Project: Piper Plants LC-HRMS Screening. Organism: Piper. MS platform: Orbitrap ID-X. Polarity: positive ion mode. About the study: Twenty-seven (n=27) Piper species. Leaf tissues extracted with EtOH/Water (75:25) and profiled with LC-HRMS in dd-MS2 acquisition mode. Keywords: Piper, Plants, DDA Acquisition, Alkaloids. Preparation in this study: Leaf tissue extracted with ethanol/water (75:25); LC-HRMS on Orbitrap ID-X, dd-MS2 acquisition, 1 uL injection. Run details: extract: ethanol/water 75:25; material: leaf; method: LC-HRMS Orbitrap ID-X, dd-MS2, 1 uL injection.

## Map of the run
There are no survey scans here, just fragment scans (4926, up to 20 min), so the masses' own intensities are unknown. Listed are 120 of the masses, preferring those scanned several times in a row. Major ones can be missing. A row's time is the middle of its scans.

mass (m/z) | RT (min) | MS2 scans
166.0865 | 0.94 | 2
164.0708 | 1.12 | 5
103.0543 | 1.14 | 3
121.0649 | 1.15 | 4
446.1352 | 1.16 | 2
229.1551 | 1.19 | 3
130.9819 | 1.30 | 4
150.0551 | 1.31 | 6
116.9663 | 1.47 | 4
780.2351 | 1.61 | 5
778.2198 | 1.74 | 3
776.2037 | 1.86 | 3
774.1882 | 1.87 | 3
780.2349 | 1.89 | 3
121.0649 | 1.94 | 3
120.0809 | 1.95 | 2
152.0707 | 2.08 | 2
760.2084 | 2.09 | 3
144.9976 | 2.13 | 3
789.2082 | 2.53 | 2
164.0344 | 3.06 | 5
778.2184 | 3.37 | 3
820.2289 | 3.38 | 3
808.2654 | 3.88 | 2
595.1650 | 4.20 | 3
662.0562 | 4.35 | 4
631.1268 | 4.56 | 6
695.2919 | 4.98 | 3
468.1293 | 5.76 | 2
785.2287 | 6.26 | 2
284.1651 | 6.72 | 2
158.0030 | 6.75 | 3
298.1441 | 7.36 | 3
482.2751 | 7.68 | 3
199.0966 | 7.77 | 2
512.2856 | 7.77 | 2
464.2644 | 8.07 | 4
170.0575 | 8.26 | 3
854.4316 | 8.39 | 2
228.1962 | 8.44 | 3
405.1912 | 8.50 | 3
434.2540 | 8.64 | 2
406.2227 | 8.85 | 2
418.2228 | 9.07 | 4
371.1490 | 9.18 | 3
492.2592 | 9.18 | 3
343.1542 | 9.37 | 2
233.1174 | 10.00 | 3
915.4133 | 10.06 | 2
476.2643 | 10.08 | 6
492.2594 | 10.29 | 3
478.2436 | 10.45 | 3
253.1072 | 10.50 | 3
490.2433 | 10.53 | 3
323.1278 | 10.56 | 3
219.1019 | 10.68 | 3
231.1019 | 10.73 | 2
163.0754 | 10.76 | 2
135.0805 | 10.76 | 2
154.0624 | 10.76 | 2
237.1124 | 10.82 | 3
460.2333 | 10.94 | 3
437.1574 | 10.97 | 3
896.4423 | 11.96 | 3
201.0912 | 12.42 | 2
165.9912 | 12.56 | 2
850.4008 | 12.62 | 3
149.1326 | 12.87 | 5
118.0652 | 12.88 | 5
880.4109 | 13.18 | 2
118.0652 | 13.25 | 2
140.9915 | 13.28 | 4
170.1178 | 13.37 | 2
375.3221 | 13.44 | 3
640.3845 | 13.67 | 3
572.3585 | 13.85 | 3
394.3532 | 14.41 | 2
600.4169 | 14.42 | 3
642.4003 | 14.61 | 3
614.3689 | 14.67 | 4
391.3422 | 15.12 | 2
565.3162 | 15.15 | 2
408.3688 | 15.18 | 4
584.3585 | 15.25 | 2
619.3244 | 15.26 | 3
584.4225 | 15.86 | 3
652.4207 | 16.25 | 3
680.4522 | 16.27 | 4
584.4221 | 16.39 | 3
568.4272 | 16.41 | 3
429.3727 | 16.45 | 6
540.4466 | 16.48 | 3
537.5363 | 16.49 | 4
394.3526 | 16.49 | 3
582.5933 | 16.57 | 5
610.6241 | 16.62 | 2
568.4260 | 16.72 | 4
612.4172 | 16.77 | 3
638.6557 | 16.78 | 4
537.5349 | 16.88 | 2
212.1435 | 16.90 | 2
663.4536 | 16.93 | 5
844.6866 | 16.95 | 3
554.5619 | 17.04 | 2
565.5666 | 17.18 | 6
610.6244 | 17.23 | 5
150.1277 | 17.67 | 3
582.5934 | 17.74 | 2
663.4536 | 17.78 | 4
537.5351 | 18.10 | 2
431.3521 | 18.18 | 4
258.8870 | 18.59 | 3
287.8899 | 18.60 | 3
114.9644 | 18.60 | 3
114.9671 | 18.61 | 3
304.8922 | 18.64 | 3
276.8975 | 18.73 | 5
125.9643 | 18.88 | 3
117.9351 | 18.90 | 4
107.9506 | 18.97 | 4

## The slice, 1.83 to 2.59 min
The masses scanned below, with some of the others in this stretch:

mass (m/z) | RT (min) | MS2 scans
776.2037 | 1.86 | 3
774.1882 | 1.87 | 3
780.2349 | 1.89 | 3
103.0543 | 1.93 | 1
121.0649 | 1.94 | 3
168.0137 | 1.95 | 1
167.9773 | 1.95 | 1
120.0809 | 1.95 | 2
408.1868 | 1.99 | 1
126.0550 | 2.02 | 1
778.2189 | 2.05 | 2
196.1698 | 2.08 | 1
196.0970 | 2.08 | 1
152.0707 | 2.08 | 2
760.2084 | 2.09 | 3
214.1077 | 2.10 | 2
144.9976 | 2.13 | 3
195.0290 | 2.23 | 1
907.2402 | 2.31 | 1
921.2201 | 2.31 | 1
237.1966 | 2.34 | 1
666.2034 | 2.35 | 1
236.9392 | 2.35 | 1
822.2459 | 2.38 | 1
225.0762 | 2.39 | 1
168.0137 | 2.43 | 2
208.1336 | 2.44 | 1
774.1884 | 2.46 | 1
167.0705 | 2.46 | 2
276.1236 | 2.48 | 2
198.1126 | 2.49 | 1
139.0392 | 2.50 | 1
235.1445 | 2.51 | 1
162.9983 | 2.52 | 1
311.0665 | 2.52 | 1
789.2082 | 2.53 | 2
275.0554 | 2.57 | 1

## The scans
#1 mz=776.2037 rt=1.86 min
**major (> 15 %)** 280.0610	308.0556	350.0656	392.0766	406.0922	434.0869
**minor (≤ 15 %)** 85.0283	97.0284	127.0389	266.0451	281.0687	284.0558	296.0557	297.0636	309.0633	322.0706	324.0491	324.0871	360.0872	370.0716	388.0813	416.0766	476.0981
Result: Ion formula probably C35H38NO19+. Confidence 0.66.
Peaks:
  85.0283 = C4H5O2+
  280.0610 = C16H10NO4+
  281.0687 = C16H11NO4+•
  284.0558 = C15H10NO5+
  308.0556 = C17H10NO5+
  322.0706 = C18H12NO5+
  324.0491 = C17H10NO6+
  324.0871 = C18H14NO5+
  350.0656 = C19H12NO6+
  388.0813 = C22H14NO6+
  392.0766 = C21H14NO7+
  406.0922 = C22H16NO7+
  416.0766 = C23H14NO7+
  434.0869 = C23H16NO8+

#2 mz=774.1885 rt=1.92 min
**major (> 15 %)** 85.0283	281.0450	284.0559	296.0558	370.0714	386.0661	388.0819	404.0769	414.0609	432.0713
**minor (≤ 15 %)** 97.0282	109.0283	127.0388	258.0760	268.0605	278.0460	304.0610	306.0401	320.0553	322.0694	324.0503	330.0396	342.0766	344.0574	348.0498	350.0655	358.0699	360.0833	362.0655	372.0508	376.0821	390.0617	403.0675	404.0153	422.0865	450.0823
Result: Ion formula probably C35H36NO19+. Confidence 0.63.
Peaks:
  85.0283 = C4H5O2+
  97.0282 = C5H5O2+
  127.0388 = C6H7O3+
  258.0760 = C14H12NO4+
  268.0605 = C15H10NO4+
  281.0450 = C16H9O5+
  284.0559 = C15H10NO5+
  296.0558 = C16H10NO5+
  320.0553 = C18H10NO5+
  324.0503 = C17H10NO6+
  348.0498 = C19H10NO6+
  350.0655 = C19H12NO6+
  358.0699 = C21H12NO5+
  362.0655 = C20H12NO6+
  370.0714 = C22H12NO5+
  376.0821 = C21H14NO6+
  386.0661 = C22H12NO6+
  388.0819 = C22H14NO6+
  390.0617 = C21H12NO7+
  404.0769 = C22H14NO7+
  414.0609 = C23H12NO7+
  432.0713 = C23H14NO8+
  450.0823 = C23H16NO9+

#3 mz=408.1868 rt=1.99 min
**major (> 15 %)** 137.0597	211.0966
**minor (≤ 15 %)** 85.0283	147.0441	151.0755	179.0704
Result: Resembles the [M+NH4]+ spectrum of Dihydroconiferin (COc1cc(CCCO)ccc1OC1OC(CO)C(O)C(O)C1O, m/z 362.1809); the precursor differs by +CH2O2. Formula C17H26O10, [M+NH4]+. Treat the relationship as a lead only.
Peaks:
  85.0283 = C4H5O2+
  137.0597 = C8H9O2+
  151.0755 = C9H11O2+
  179.0704 = C10H11O3+
  211.0966 = C11H15O4+ (loss of C6H15NO6)

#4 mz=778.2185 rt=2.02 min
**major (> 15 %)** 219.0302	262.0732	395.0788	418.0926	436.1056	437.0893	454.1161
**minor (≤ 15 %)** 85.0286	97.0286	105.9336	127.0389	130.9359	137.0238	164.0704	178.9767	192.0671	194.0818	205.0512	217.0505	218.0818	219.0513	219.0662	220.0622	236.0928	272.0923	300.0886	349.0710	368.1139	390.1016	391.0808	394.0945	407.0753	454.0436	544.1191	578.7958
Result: Ion formula probably C35H40NO19+. Another ion of the same compound would help confirm this. Confidence 0.68.
Peaks:
  85.0286 = C4H5O2+
  137.0238 = C7H5O3+
  164.0704 = C9H10NO2+
  218.0818 = C12H12NO3+
  272.0923 = C15H14NO4+
  349.0710 = C20H13O6+
  390.1016 = C15H20NO11+
  391.0808 = C22H15O7+
  395.0788 = C24H13NO5+•
  407.0753 = C22H15O8+
  418.0926 = C23H16NO7+

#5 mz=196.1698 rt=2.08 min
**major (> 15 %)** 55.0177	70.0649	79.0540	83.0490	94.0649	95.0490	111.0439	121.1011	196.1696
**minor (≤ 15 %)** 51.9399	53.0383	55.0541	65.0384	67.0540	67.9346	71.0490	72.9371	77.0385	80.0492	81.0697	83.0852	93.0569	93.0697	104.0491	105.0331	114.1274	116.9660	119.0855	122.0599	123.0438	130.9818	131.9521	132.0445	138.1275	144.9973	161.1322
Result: Likely formula C12H21NO ([M+H]+, ion C12H22NO+). Confidence 0.82.
Chance of each structure for C12H21NO [M+H]+:
  CCN1OC(C)(C)C2C=CC(C)CC21 (in silico) 0.05
  Calyxamine B, CC(=O)C=C1CC(C)(C)NC(C)(C)C1 0.05
  not listed 0.90
Peaks:
  55.0177 = C3H3O+ (loss of C9H19N)
  55.0541 = C4H7+ (loss of C8H15NO)
  65.0384 = C5H5+ (loss of C7H17NO)
  67.0540 = C5H7+ (loss of C7H15NO)
  70.0649 = C4H8N+ (loss of C8H14O)
  71.0490 = C4H7O+ (loss of C8H15N)
  77.0385 = C6H5+
  79.0540 = C6H7+ (loss of C6H15NO)
  83.0490 = C5H7O+ (loss of C7H15N)
  93.0697 = C7H9+ (loss of C5H13NO)
  94.0649 = C6H8N+ (loss of C6H14O)
  95.0490 = C6H7O+ (loss of C6H15N)
  119.0855 = C9H11+
  121.1011 = C9H13+ (loss of C3H9NO)
  196.1696 = C12H22NO+ (precursor)

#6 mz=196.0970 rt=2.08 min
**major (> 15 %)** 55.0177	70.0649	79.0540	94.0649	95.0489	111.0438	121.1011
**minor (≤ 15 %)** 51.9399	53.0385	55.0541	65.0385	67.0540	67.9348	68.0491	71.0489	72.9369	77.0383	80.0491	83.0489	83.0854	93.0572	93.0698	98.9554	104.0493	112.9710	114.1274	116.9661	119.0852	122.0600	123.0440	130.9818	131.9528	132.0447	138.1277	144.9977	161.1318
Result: Likely formula C10H13NO3 ([M+H]+, ion C10H14NO3+). Confidence 0.88.
Peaks:
  55.0177 = C3H3O+ (loss of C7H11NO2)
  55.0541 = C4H7+ (loss of C6H7NO3)
  67.0540 = C5H7+ (loss of C5H7NO3)
  70.0649 = C4H8N+ (loss of C6H6O3)
  71.0489 = C4H7O+ (loss of C6H7NO2)
  77.0383 = C6H5+ (loss of C4H9NO3)
  79.0540 = C6H7+ (loss of C4H7NO3)
  83.0489 = C5H7O+ (loss of C5H7NO2)
  93.0698 = C7H9+ (loss of C3H5NO3)
  94.0649 = C6H8N+ (loss of C4H6O3)
  95.0489 = C6H7O+ (loss of C4H7NO2)
  104.0493 = C7H6N+ (loss of C3H8O3)
  111.0438 = C6H7O2+ (loss of C4H7NO)
  119.0852 = C9H11+ (loss of CH3NO3)
  121.1011 = C9H13+ (loss of CHNO3)

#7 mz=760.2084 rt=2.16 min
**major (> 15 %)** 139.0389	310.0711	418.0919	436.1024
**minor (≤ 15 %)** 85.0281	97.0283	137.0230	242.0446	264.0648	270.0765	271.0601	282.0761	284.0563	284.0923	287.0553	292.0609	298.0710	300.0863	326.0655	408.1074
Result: Ion formula probably C35H38NO18+. Confidence 0.79.
Peaks:
  85.0281 = C4H5O2+
  139.0389 = C7H7O3+
  271.0601 = C15H11O5+
  287.0553 = C15H11O6+
  292.0609 = C17H10NO4+
  298.0710 = C16H12NO5+
  300.0863 = C16H14NO5+
  310.0711 = C17H12NO5+
  418.0919 = C23H16NO7+
  436.1024 = C23H18NO8+

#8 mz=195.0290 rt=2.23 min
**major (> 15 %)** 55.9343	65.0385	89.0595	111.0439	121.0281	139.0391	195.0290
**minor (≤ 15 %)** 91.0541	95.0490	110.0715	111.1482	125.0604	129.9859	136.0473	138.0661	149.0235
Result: Composition C9H7O5+; not identified further. Confidence 0.99.
Chance of each structure for C9H6O5 [M+H]+:
  6,7-dihydroxy-4H-chromene-2,3-dione, O=C1Cc2cc(O)c(O)cc2OC1=O 0.13
  2,3-dihydroxy-1,4-benzodioxine-5-carbaldehyde, O=Cc1cccc2c1OC(O)=C(O)O2 0.11
  5,7,8-trihydroxychromen-2-one, O=c1ccc2c(O)cc(O)c(O)c2o1 0.06
  2-(5-oxo-2H-furan-2-carbonyl)-2H-furan-5-one, O=C1C=CC(C(=O)C2C=CC(=O)O2)O1 0.06
  not listed 0.64
Peaks:
  65.0385 = C5H5+ (loss of C4H2O5)
  95.0490 = C6H7O+ (loss of C3O4)
  111.0439 = C6H7O2+ (loss of C3O3)
  121.0281 = C7H5O2+ (loss of C2H2O3)
  139.0391 = C7H7O3+ (loss of C2O2)
  149.0235 = C8H5O3+ (loss of CH2O2)
  195.0290 = C9H7O5+ (precursor)

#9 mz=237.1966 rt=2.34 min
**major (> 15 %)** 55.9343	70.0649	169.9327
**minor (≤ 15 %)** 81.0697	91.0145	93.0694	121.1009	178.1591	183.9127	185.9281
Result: Ion formula probably C14H25N2O+. The call may need more than this one scan. Much of the strong signal is not assigned to this ion.

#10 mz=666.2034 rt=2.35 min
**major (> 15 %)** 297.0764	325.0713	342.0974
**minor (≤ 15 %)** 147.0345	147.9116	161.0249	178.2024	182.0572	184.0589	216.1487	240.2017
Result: Composition C30H36NO16+; not identified further. Confidence 0.95.
Peaks:
  297.0764 = C17H13O5+
  325.0713 = C18H13O6+
  342.0974 = C18H16NO6+

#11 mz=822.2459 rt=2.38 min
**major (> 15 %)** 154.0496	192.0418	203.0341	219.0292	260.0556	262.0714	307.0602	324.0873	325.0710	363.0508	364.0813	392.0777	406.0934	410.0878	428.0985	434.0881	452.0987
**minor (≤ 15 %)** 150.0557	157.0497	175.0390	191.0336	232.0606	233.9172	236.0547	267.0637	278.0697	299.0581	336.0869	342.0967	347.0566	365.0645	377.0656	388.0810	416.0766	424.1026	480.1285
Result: By mass alone: 157.0497 C7H9O4+, 154.0496 C7H8NO3+. No confident formula. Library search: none.

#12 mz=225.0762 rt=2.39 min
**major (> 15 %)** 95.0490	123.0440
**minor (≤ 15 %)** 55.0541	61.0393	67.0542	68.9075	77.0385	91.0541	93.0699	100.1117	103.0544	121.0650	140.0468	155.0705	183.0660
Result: Likely formula C11H12O5 ([M+H]+, ion C11H13O5+). Confidence 0.97.
Chance of each structure for C11H12O5 [M+H]+:
  COc1cc(C=O)cc(OC)c1OC(C)=O 0.30
  not listed 0.70
Peaks:
  55.0541 = C4H7+ (loss of C7H6O5)
  67.0542 = C5H7+ (loss of C6H6O5)
  77.0385 = C6H5+ (loss of C5H8O5)
  91.0541 = C7H7+ (loss of C4H6O5)
  95.0490 = C6H7O+ (loss of C5H6O4)
  103.0544 = C8H7+ (loss of C3H6O5)
  121.0650 = C8H9O+ (loss of C3H4O4)
  123.0440 = C7H7O2+ (loss of C4H6O3)
  140.0468 = C7H8O3+•
  155.0705 = C8H11O3+ (loss of C3H2O2)

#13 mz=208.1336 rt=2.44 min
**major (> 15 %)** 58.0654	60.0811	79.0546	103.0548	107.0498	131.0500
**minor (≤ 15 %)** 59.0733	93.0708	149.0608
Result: Composition C12H18NO2+; not identified further. Confidence 1.00.
Peaks:
  58.0654 = C3H8N+ (loss of C9H10O2)
  60.0811 = C3H10N+ (loss of C9H8O2)
  79.0546 = C6H7+ (loss of C6H11NO2)
  103.0548 = C8H7+ (loss of C4H11NO2)
  107.0498 = C7H7O+ (loss of C5H11NO)

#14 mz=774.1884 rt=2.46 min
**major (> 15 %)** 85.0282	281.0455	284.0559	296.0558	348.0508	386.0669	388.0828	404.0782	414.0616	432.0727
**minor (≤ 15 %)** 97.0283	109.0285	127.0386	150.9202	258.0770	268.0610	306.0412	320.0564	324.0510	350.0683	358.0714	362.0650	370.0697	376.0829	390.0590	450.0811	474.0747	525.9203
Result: Ion formula probably C35H36NO19+.

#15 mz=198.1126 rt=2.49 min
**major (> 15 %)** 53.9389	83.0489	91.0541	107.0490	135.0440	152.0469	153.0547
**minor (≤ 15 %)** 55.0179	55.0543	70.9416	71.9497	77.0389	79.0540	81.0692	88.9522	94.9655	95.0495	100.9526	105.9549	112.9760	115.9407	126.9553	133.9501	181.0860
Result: Composition C10H16NO3+; not identified further. Confidence 1.00. Likely class: Phenols.
Peaks:
  55.0543 = C4H7+ (loss of C6H9NO3)
  79.0540 = C6H7+ (loss of C4H9NO3)
  83.0489 = C5H7O+ (loss of C5H9NO2)
  91.0541 = C7H7+ (loss of C3H9NO3)
  107.0490 = C7H7O+ (loss of C3H9NO2)
  135.0440 = C8H7O2+
  152.0469 = C8H8O3+•
  153.0547 = C8H9O3+ (loss of C2H7N)
  181.0860 = C10H13O3+ (loss of NH3)

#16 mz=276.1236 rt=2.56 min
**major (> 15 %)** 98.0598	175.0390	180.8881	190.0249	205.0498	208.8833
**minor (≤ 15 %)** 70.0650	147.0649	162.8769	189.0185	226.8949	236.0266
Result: Likely formula C15H17NO4 ([M+H]+, ion C15H18NO4+). Confidence 0.97.
Chance of each structure for C15H17NO4 [M+H]+:
  COc1cc2c(cc1C=CC(=O)N1CCCC1)OCO2 0.22
  COc1cc(C=CC(=O)N2CCCC2)cc2c1OCO2 0.05
  not listed 0.73
Peaks:
  70.0650 = C4H8N+
  98.0598 = C5H8NO+ (loss of C10H10O3)
  147.0649 = C6H11O4+ (loss of C9H7N)
  175.0390 = C10H7O3+ (loss of C5H11NO)
  205.0498 = C11H9O4+ (loss of C4H9N)

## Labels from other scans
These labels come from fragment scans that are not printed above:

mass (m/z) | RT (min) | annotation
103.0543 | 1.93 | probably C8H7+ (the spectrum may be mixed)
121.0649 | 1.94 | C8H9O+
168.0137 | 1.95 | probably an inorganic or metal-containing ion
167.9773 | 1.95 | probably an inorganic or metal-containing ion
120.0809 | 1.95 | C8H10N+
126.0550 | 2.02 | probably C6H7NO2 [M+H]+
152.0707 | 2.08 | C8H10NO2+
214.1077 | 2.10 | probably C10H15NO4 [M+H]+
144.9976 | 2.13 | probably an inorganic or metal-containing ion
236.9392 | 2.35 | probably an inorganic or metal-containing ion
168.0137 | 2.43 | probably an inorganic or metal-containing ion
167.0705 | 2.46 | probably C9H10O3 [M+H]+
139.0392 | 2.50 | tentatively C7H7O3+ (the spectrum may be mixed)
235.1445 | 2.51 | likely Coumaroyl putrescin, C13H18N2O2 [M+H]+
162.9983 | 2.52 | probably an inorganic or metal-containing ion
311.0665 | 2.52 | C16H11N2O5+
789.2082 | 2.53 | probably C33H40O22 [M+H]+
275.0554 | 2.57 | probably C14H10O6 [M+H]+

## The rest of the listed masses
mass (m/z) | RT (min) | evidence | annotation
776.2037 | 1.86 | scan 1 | tentatively C35H38NO19+
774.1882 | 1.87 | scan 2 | tentatively C35H36NO19+
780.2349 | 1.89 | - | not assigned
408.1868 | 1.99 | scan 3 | probably C17H26O10 [M+NH4]+
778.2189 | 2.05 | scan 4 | tentatively C35H40NO19+
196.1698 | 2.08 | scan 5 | probably C12H21NO [M+H]+
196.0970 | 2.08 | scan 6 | probably C10H13NO3 [M+H]+
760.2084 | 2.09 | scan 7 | tentatively C35H38NO18+
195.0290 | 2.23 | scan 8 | C9H7O5+
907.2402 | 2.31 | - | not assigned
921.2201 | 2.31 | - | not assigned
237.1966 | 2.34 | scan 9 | tentatively C14H25N2O+ (the spectrum may be mixed)
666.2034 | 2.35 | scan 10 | C30H36NO16+
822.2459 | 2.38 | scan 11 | not assigned
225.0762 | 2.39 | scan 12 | probably C11H12O5 [M+H]+
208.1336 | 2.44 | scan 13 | C12H18NO2+
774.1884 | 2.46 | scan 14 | tentatively C35H36NO19+
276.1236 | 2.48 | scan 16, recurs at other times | probably C15H17NO4 [M+H]+ (perhaps background, or a peak's tail)
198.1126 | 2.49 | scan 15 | C10H16NO3+